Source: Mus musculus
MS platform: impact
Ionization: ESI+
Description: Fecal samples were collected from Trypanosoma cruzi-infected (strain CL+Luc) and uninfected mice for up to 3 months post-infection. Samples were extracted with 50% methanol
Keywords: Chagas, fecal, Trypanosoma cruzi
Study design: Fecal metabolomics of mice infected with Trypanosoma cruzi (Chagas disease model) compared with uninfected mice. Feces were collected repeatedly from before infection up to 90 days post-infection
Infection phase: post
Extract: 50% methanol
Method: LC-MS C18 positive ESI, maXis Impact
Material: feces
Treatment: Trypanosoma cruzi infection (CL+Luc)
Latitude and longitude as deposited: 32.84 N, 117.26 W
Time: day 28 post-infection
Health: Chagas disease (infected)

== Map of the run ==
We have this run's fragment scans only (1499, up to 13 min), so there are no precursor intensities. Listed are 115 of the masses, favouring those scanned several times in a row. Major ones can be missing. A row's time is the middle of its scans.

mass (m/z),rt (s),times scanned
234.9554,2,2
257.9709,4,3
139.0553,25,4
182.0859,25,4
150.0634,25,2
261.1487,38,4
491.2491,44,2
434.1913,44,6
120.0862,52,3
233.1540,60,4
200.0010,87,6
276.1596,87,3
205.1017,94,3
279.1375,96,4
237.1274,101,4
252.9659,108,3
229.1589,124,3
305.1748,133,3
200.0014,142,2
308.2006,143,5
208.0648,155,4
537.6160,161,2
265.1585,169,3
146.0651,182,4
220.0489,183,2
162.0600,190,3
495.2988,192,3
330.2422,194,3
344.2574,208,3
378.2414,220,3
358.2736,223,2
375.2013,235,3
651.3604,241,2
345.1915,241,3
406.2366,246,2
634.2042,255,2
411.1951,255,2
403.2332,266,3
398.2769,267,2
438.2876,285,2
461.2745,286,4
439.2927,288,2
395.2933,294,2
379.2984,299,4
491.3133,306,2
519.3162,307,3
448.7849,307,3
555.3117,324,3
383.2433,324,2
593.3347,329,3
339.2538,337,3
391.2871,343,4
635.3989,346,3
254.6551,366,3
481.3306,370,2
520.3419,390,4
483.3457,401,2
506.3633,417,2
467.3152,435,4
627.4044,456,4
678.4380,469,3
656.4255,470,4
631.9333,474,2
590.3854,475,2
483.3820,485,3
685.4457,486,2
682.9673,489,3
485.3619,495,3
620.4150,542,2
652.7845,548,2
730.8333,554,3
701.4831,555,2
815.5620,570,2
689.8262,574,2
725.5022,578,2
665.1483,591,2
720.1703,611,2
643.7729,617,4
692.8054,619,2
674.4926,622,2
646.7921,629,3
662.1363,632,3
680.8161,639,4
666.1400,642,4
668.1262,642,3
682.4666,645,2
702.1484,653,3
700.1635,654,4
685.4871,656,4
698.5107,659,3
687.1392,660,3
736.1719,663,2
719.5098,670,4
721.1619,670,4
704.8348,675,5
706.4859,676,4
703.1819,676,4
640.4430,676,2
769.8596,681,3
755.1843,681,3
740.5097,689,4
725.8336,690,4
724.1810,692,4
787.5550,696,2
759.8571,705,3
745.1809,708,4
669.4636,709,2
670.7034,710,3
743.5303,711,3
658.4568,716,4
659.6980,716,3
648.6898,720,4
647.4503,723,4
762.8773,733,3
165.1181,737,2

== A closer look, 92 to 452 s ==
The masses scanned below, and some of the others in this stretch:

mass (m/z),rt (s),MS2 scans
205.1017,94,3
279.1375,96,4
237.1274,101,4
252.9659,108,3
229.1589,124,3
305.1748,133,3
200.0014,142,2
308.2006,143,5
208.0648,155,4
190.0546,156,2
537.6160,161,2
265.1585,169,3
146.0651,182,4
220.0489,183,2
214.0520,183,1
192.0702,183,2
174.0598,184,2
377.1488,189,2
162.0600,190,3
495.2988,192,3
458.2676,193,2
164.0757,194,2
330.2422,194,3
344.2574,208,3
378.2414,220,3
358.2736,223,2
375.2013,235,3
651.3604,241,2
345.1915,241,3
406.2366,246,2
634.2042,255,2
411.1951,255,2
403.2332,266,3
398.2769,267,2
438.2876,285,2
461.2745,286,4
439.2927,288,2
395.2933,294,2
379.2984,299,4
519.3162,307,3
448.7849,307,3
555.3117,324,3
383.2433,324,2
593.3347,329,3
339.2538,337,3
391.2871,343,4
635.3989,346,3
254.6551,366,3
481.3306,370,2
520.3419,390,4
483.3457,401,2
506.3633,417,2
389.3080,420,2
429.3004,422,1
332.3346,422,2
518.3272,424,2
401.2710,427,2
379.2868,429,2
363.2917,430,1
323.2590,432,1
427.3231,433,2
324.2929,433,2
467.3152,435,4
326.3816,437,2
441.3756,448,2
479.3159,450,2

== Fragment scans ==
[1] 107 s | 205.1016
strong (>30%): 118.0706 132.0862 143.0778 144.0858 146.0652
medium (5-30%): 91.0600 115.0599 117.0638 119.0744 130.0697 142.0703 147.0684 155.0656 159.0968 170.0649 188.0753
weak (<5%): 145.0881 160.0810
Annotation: Formula only (level 4): C8H16N2O2S, [M+H]+.

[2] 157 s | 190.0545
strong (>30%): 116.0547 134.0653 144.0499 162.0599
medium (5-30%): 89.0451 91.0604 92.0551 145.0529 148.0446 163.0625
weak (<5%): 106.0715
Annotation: The ion is C7H12NO3S+. Class: Carboxylic acids and derivatives.

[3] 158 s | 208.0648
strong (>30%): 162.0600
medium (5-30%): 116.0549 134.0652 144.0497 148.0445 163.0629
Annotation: Assigned ions: 162.0600 C6H12NO2S+, 144.0497 C6H10NOS+, 134.0652 C5H12NOS+, 116.0549 C5H10NS+. The ion is C7H14NO4S+. Class: Carboxylic acids and derivatives.

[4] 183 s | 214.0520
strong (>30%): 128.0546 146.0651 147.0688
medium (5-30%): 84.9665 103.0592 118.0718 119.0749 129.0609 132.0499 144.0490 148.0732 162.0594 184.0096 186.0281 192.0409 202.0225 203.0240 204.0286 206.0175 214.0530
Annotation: C7H13NNaO3S+; most likely C7H13NO3S as [M+Na]+. No structure assigned. Class: Carboxylic acids and derivatives. Another ion of the same compound would help confirm this.

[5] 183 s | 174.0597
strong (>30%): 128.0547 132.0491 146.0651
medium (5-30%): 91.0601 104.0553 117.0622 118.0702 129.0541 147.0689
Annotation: Comes out with scan 4, and together they fit one molecule, C7H13NO3S, as [M+Na]+ there and [M+H-H2O]+ here. So this ion is probably C7H12NO2S+.

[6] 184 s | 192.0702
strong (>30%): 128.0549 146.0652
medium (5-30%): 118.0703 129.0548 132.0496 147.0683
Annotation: Comes out with scan 4, and together they fit one molecule, C7H13NO3S, as [M+Na]+ there and [M+H]+ here. Losses from the precursor: CH2O2 to 146.0652, C2H4O2 to 132.0496, CH2O2 + H2O to 128.0549. Peaks explained: 146.0652 C6H12NOS+, 132.0496 C5H10NOS+, 128.0549 C6H10NS+. [M+H]+ of C7H13NO3S; best candidate, uncertain: N-acetyl-dl-methionine, CSCCC(NC(C)=O)C(=O)O. Class: Carboxylic acids and derivatives.
Ranked candidates for C7H13NO3S [M+H]+: N-acetyl-dl-methionine, CSCCC(NC(C)=O)C(=O)O, p=52% | CC(=O)CNC(CCS)C(=O)O, p=5% | other, p=43%

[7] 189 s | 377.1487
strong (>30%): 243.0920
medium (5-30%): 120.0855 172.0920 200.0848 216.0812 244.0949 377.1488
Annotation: Riboflavin, Cc1cc2nc3c(=O)[nH]c(=O)nc-3n(CC(O)C(O)C(O)CO)c2cc1C; C17H20N4O6, [M+H]+. No standard was run. Class: Pteridines and derivatives.
Ranked candidates for C17H20N4O6 [M+H]+: Riboflavin, Cc1cc2nc3c(=O)[nH]c(=O)nc-3n(CC(O)C(O)C(O)CO)c2cc1C, p=93% | other, p=7%

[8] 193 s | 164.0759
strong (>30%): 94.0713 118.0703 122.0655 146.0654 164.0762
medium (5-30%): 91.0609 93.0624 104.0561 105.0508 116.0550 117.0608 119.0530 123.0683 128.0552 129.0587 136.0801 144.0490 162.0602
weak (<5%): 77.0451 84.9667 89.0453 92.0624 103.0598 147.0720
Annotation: Fragments: 146.0654 C6H12NOS+, 122.0655 C4H12NOS+, 118.0703 C5H12NS+, 116.0550 C5H10NS+. The ion is C6H14NO2S+.

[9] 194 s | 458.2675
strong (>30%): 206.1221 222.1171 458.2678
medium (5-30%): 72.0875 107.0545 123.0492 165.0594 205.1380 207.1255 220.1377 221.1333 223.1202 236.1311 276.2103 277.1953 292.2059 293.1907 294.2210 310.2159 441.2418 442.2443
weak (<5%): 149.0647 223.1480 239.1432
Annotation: Assigned ions: 441.2418 C25H33N2O5+, 293.1907 C21H25O+, 236.1311 C13H18NO3+, 221.1333 C17H17+. C25H36N3O5+; most likely C25H35N3O5 as [M+H]+. No structure assigned. Class: Phenols.

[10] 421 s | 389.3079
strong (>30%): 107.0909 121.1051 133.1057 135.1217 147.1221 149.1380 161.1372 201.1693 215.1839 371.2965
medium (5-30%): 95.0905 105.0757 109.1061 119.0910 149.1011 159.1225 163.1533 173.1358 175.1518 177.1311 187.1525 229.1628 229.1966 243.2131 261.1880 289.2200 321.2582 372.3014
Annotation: Losses from the precursor: H2O to 371.2965. The ion is C25H41O3+. This scan alone may not settle the call. Some main peaks are unassigned, so the spectrum may be mixed.

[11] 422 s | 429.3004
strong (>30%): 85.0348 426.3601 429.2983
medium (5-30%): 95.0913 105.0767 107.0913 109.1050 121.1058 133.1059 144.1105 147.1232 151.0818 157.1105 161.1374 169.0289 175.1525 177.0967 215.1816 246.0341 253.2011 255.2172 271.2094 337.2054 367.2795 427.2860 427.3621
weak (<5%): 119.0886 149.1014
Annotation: C25H42NaO4+; most likely C25H42O4 as [M+Na]+. No structure assigned.

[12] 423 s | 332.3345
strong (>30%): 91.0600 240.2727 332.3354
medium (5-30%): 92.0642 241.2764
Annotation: The ion is C23H42N+. This scan alone may not settle the call. Some main peaks are unassigned, so the spectrum may be mixed.

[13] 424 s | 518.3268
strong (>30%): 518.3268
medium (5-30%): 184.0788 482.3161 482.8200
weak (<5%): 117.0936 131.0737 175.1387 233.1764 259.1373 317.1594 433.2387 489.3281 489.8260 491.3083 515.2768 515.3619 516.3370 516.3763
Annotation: Peaks explained: 433.2387 C21H38O7P+, 233.1764 C12H25O4+. Best ion formula, uncertain: C26H49NO7P+.

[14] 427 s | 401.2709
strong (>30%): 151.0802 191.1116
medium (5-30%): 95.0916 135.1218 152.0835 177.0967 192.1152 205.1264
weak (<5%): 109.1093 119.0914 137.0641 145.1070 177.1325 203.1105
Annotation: Best ion formula, uncertain: C25H37O4+. This scan alone may not settle the call. Some main peaks are unassigned, so the spectrum may be mixed.

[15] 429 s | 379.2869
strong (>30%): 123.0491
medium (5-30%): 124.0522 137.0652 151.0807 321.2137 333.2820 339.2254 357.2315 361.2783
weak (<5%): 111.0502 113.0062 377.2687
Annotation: Losses from the precursor: H2O to 361.2783. Best ion formula, uncertain: C23H39O4+. This scan alone may not settle the call. Some main peaks are unassigned, so the spectrum may be mixed.

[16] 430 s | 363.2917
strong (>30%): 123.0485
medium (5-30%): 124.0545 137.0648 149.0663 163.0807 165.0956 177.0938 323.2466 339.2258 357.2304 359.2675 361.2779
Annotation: The ion is C23H39O3+. This scan alone may not settle the call. Some main peaks are unassigned, so the spectrum may be mixed.

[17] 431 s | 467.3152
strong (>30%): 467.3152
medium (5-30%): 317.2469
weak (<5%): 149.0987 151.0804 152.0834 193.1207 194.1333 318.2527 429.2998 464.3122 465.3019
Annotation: Best ion formula, uncertain: C28H44NaO4+. This scan alone may not settle the call.

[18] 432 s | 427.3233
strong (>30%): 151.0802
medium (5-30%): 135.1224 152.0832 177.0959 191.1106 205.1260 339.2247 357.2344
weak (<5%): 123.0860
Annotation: C28H43O3+; most likely C28H42O3 as [M+H]+. No structure assigned. Some main peaks are unassigned, so the spectrum may be mixed.

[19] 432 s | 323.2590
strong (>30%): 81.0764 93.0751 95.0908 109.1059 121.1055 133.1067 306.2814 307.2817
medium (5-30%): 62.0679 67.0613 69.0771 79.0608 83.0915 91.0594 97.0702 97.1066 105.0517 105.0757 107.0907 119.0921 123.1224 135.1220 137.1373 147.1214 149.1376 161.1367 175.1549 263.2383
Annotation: Losses from the precursor: C2H4O2 to 263.2383. Best ion formula, uncertain: C20H35O3+. Some main peaks are unassigned, so the spectrum may be mixed.

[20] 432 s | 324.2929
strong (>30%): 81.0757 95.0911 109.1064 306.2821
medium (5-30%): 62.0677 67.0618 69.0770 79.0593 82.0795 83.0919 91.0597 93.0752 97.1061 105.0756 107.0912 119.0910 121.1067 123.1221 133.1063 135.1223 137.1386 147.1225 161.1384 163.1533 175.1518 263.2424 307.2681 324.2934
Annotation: Losses from the precursor: NH3 to 307.2681, H2O to 306.2821. The ion is C20H38NO2+. This scan alone may not settle the call. Some main peaks are unassigned, so the spectrum may be mixed.

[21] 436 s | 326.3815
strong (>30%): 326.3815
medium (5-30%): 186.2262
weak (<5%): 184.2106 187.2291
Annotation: Best ion formula, uncertain: C22H48N+. This scan alone may not settle the call.

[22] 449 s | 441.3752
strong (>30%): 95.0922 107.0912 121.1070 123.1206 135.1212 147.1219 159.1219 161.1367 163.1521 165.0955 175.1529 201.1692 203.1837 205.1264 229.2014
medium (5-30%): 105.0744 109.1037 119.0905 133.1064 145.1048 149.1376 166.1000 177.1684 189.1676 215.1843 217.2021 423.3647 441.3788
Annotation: Losses from the precursor: H2O to 423.3647. The ion is C30H49O2+. Some main peaks are unassigned, so the spectrum may be mixed.

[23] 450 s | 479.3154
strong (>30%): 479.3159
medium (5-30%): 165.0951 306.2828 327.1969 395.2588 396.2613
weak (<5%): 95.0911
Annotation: C29H44NaO4+; most likely C29H44O4 as [M+Na]+. No structure assigned.

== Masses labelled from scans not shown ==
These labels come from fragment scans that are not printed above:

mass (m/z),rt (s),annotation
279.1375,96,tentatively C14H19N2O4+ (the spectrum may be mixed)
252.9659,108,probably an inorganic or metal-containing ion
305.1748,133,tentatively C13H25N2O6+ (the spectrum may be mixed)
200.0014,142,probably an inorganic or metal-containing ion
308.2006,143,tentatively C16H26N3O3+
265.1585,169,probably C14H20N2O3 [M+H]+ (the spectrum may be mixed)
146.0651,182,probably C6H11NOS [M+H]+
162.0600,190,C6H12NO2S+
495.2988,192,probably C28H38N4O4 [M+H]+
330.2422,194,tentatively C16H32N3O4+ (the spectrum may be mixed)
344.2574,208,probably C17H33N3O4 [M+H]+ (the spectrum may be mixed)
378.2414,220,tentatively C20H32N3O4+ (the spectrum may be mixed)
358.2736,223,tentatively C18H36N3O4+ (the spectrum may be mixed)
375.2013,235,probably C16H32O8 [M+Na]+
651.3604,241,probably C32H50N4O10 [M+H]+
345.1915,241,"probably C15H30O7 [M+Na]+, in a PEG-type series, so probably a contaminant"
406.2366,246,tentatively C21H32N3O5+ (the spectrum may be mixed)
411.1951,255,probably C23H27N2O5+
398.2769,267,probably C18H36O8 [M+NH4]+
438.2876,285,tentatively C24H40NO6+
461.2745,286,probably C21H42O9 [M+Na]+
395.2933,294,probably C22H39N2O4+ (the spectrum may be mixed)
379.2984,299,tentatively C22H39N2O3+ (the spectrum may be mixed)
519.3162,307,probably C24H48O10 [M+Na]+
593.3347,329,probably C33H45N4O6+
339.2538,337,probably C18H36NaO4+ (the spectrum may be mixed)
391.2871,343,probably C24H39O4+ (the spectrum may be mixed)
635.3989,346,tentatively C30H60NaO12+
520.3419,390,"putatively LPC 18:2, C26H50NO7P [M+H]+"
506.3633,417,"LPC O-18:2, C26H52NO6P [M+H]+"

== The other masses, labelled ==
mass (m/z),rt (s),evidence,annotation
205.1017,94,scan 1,probably C8H16N2O2S [M+H]+
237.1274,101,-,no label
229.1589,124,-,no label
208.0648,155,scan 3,C7H14NO4S+
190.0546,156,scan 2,C7H12NO3S+
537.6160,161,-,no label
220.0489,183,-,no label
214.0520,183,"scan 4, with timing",probably [M+Na]+ of the molecule that gives 192.0702 (tentatively N-acetyl-dl-methionine)
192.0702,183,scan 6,"tentatively N-acetyl-dl-methionine, C7H13NO3S [M+H]+"
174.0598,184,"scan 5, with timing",probably [M+H-H2O]+ of the molecule that gives 192.0702 (tentatively N-acetyl-dl-methionine)
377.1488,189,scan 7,"Riboflavin, C17H20N4O6 [M+H]+"
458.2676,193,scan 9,probably C25H35N3O5 [M+H]+
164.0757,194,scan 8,C6H14NO2S+
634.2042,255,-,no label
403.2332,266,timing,probably [M+Na]+ of the molecule that gives 398.2769 (C18H36O8)
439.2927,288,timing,probably [M+H]+ of the molecule that gives 461.2745 (C21H42O9)
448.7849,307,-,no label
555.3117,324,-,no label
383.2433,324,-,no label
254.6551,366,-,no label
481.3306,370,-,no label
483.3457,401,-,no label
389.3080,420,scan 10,probably C25H41O3+ (the spectrum may be mixed)
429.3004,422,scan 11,probably C25H42O4 [M+Na]+
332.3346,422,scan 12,probably C23H42N+ (the spectrum may be mixed)
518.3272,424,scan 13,tentatively C26H49NO7P+
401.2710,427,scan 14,tentatively C25H37O4+ (the spectrum may be mixed)
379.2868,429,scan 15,tentatively C23H39O4+ (the spectrum may be mixed)
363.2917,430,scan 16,probably C23H39O3+ (the spectrum may be mixed)
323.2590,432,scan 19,tentatively C20H35O3+ (the spectrum may be mixed)
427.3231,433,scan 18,probably C28H42O3 [M+H]+ (the spectrum may be mixed)
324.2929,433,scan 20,probably C20H38NO2+ (the spectrum may be mixed)
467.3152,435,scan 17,tentatively C28H44NaO4+
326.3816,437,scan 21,tentatively C22H48N+
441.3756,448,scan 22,probably C30H49O2+ (the spectrum may be mixed)
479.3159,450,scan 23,probably C29H44O4 [M+Na]+

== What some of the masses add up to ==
- At 183 s, 3 masses probably come from one molecule, tentatively N-acetyl-dl-methionine (C7H13NO3S): 192.0702 [M+H]+, 214.0520 [M+Na]+ and 174.0598 [M+H-H2O]+.
- At 267 s, 2 masses probably come from one molecule, C18H36O8: 398.2769 [M+NH4]+ and 403.2332 [M+Na]+.
- At 286 s, 2 masses probably come from one molecule, C21H42O9: 461.2745 [M+Na]+ and 439.2927 [M+H]+.